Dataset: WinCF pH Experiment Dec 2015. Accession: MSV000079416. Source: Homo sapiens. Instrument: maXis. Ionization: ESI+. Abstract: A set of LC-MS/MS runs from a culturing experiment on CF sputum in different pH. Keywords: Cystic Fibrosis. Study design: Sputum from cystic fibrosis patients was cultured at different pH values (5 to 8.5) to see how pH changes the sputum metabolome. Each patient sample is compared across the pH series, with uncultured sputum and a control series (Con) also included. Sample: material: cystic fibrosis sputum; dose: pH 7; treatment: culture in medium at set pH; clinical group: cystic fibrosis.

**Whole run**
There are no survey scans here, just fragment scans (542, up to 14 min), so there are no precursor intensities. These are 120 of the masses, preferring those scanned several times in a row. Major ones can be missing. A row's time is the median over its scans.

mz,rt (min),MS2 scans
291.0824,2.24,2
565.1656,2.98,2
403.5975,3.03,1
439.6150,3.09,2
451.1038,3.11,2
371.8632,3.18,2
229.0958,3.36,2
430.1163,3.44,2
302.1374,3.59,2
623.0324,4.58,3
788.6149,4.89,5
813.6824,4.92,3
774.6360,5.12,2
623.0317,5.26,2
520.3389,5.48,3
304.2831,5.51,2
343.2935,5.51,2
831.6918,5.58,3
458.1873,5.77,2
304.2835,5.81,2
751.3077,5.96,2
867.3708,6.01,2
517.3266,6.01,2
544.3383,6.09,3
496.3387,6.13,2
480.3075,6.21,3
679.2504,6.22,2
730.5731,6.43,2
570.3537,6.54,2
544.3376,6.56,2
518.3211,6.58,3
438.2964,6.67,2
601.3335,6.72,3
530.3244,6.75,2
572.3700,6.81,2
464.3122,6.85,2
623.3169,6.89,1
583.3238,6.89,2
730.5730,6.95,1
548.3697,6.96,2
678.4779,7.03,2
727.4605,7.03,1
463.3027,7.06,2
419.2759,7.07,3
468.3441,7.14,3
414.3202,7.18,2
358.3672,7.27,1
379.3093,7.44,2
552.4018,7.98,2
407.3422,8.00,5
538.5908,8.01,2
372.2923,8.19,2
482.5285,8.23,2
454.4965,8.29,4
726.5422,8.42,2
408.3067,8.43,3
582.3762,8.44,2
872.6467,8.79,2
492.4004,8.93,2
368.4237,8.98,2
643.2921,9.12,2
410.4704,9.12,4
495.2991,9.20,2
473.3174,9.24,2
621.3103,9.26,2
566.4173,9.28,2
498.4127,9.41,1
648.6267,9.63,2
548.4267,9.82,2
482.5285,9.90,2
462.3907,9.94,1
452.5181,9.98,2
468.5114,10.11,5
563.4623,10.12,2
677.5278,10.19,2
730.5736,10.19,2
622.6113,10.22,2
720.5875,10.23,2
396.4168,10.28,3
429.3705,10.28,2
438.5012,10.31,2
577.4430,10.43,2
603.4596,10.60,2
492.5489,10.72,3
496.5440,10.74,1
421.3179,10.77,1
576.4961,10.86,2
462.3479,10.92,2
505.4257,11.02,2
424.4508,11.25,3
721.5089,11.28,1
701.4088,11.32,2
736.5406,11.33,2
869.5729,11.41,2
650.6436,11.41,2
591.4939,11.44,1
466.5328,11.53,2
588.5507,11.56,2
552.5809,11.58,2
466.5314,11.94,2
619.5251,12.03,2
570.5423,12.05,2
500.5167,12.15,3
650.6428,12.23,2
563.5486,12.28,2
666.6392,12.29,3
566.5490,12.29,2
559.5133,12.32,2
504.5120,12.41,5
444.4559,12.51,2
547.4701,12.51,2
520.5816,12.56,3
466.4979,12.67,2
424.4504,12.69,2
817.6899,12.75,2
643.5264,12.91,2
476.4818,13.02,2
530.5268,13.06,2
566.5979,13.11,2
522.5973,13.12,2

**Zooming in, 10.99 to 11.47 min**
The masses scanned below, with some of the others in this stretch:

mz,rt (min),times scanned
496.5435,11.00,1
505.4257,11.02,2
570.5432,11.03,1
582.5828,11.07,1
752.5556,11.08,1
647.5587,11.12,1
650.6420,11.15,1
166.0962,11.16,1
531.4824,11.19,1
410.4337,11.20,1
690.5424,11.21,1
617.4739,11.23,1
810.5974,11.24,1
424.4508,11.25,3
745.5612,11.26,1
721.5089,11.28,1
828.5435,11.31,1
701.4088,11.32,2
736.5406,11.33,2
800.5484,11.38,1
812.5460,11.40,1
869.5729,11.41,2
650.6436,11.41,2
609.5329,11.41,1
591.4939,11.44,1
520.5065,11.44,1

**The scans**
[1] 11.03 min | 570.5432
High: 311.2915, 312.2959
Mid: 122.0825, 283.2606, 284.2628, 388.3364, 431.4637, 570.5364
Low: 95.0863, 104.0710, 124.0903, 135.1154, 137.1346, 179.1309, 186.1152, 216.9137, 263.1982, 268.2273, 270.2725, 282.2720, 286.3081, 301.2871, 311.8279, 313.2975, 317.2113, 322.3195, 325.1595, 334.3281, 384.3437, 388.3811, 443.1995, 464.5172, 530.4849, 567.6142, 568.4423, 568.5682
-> Candidate ion formulas, none certain: C35H72NO4+, score 0.61. The first would be C35H68O4 as [M+NH4]+. Assuming C35H72NO4+: assigned product ions: 464.5172 C32H66N+, 384.3437 C23H46NO3+, 311.2915 C20H39O2+, 283.2606 C18H35O2+.

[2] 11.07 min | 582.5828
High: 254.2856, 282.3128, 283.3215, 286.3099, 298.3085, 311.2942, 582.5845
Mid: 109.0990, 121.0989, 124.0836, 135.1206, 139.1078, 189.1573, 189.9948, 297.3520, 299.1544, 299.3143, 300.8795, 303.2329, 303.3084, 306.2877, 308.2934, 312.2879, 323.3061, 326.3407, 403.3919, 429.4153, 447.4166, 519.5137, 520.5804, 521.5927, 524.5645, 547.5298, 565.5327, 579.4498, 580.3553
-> Candidate ion formulas, none certain: C37H76NO3+, score 0.37.

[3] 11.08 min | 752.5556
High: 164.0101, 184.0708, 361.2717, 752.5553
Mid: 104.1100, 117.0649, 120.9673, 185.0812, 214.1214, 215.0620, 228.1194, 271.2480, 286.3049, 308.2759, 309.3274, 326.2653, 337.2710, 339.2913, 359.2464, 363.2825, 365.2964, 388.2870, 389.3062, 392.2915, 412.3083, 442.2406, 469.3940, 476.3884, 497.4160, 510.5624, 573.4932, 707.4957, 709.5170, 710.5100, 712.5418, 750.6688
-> Ion formula probably C43H79NO7P+. Class: Glycerophospholipids.
Peak formulas, by exact mass:
120.9673 = C2H2O4P+
164.0101 = C4H7NO4P+
185.0812 = C9H13O4+
214.1214 = C14H16NO+
337.2710 = C21H37O3+
339.2913 = C24H37N+•
361.2717 = C23H37O3+
510.5624 = C34H72NO+
707.4957 = C41H72O7P+ (loss of C2H7N)
709.5170 = C41H74O7P+ (loss of C2H5N)
710.5100 = C40H73NO7P+ (loss of C3H6)
712.5418 = C41H77O7P+•
752.5553 = C43H79NO7P+ precursor

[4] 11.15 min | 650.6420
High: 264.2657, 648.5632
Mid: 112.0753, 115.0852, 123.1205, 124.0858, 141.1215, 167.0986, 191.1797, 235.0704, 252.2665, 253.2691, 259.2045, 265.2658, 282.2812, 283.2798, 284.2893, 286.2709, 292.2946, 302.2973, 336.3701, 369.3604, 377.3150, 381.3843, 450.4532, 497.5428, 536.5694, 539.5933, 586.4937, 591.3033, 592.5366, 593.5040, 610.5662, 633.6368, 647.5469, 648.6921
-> C42H84NO3+; most likely C42H83NO3 as [M+H]+. No structure assigned. Some main peaks are unassigned, so the spectrum may be mixed.

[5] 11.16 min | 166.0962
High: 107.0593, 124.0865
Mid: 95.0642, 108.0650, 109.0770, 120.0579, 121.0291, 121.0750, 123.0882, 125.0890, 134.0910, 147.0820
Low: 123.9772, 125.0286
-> C8H12N3O+; most likely C8H11N3O as [M+H]+. No structure assigned. This scan alone may not settle the call.
Chance of each structure for C8H11N3O [M+H]+:
0.06 CC(=O)Nc1ccc(C)c(N)n1 (in silico)
0.05 CC(=O)Nc1nc(N)ccc1C (in silico)
0.03 CC(=O)Nc1cc(C)cc(N)n1 (in silico)
0.86 something else
Peak formulas, by exact mass:
107.0593 = C6H7N2+ (loss of C2H5NO)
121.0750 = C7H9N2+ (loss of CH3NO)
124.0865 = C6H10N3+ (loss of C2H2O)

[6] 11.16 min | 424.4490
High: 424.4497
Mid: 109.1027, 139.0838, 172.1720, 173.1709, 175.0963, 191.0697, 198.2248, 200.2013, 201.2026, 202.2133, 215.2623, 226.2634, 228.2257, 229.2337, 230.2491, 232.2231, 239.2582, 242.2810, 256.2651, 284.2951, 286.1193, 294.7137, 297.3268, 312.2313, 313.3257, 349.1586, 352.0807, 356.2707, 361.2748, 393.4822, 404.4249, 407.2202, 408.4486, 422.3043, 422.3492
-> Ion formula probably C28H58NO+. This scan alone may not settle the call.

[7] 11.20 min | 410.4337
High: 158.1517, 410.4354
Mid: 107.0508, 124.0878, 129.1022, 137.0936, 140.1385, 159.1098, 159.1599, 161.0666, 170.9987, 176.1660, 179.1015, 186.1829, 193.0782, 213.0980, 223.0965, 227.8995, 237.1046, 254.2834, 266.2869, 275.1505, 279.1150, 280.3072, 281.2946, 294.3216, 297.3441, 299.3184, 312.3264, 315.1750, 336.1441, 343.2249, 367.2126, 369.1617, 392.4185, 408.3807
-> Ion formula probably C27H56NO+. Some main peaks are unassigned, so the spectrum may be mixed.

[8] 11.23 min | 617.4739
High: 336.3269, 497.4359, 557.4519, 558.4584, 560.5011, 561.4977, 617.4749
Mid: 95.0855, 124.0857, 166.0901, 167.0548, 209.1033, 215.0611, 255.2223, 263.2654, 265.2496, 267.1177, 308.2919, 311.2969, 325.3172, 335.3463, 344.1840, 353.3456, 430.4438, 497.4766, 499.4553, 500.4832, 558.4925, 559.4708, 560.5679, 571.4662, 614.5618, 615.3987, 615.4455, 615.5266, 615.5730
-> Ion formula probably C38H65O6+.

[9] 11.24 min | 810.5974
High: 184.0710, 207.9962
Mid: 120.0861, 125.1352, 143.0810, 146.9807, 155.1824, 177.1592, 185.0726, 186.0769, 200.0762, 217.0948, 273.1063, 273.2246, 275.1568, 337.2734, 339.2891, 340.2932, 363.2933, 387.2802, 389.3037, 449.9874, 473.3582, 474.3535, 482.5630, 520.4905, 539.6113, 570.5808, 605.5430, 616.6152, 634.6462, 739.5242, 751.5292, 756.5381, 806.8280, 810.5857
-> C46H85NO8P+; most likely C46H84NO8P as [M+H]+. No structure assigned. Class: Glycerophospholipids.
Peak formulas, by exact mass:
337.2734 = C21H37O3+
339.2891 = C21H39O3+
363.2933 = C26H37N+•
389.3037 = C25H41O3+
473.3582 = C30H49O4+
570.5808 = C36H76NO3+
739.5242 = C42H76O8P+ (loss of C4H9N)
751.5292 = C43H76O8P+ (loss of C3H9N)

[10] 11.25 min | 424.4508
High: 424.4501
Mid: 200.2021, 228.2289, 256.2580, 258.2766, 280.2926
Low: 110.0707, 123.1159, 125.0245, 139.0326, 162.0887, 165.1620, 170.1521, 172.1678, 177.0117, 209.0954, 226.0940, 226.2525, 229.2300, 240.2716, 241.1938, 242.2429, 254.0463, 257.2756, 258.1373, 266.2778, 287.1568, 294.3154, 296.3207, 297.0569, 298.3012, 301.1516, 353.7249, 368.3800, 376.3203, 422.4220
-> Ion formula probably C28H58NO+. This scan alone may not settle the call.

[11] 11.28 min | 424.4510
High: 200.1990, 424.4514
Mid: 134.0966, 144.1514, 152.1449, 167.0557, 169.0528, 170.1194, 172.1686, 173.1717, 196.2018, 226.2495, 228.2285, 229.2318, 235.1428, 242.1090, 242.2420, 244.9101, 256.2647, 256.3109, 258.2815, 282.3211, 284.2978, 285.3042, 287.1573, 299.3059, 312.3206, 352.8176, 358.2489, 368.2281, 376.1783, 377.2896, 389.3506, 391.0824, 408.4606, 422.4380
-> Ion formula probably C28H58NO+. This scan alone may not settle the call.

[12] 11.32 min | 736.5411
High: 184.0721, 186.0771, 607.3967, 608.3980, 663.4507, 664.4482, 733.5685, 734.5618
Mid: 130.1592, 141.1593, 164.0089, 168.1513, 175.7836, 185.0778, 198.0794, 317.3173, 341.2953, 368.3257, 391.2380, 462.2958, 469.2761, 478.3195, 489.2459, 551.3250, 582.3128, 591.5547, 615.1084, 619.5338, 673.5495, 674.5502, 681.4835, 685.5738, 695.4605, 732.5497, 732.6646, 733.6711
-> Ion formula probably C39H79NO9P+. This scan alone may not settle the call.

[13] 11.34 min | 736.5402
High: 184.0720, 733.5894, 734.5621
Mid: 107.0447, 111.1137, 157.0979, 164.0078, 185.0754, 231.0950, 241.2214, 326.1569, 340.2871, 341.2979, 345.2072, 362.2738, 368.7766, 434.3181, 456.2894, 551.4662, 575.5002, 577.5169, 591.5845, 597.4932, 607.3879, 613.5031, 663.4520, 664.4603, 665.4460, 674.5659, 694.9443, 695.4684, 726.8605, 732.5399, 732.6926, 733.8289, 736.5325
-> Ion formula probably C39H79NO9P+. This scan alone may not settle the call.

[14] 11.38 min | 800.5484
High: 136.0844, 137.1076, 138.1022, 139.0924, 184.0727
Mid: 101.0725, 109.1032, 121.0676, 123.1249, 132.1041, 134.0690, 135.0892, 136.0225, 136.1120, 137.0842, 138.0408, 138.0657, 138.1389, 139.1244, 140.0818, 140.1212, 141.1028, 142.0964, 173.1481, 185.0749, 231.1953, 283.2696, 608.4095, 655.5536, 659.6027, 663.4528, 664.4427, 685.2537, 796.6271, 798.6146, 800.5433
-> Ion formula probably C42H79N3O9P+. Another ion of the same compound would help confirm this.
Peak formulas, by exact mass:
136.0225 = C3H6NO5+
136.1120 = C9H14N+
138.0657 = C6H8N3O+
138.1022 = C7H12N3+
141.1028 = C7H13N2O+
142.0964 = C6H12N3O+
231.1953 = C13H27O3+
655.5536 = C38H76N2O4P+ (loss of C4H3NO5)
800.5433 = C42H79N3O9P+ precursor

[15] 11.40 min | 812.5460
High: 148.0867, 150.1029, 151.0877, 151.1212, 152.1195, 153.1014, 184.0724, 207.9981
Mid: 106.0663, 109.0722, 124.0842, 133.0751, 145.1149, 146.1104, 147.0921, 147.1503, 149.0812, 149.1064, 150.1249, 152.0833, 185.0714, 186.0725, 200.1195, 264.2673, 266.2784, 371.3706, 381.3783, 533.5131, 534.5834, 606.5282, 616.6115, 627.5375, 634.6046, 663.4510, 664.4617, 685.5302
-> By mass alone: 149.1064 C9H13N2+, 133.0751 C8H9N2+.

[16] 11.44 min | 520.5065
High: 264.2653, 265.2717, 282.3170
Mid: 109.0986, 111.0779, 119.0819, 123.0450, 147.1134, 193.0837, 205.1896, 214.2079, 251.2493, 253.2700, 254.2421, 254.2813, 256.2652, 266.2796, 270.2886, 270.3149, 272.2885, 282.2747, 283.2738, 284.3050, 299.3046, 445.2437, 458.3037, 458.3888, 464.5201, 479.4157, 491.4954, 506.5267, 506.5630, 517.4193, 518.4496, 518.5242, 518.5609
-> ceramide; Cer 18:1;O2/16:0; C34H67NO3; [M+H-H2O]+.
Peak formulas, by exact mass:
270.3149 = C18H40N+
464.5201 = C32H66N+ (loss of C2O2)

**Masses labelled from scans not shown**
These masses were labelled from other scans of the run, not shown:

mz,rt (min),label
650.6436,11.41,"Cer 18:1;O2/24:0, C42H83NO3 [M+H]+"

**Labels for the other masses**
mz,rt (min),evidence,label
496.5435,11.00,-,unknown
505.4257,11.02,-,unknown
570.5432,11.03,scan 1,unknown
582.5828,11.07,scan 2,unknown
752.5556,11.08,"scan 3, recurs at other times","tentatively C43H79NO7P+ (perhaps background, or a peak's tail)"
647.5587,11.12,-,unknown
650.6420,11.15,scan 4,probably C42H83NO3 [M+H]+ (the spectrum may be mixed)
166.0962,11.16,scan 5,probably C8H11N3O [M+H]+
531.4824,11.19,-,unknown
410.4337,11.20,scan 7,tentatively C27H56NO+ (the spectrum may be mixed)
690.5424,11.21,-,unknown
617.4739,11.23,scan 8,tentatively C38H65O6+
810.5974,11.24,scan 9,probably C46H84NO8P [M+H]+
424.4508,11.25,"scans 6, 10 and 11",tentatively C28H58NO+
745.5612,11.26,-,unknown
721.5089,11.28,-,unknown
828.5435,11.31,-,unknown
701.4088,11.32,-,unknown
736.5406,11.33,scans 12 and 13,tentatively C39H79NO9P+
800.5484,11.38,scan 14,tentatively C42H79N3O9P+
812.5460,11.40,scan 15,unknown
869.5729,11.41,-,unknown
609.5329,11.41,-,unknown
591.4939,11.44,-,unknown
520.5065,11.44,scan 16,"Cer 18:1;O2/16:0, C34H67NO3 [M+H-H2O]+"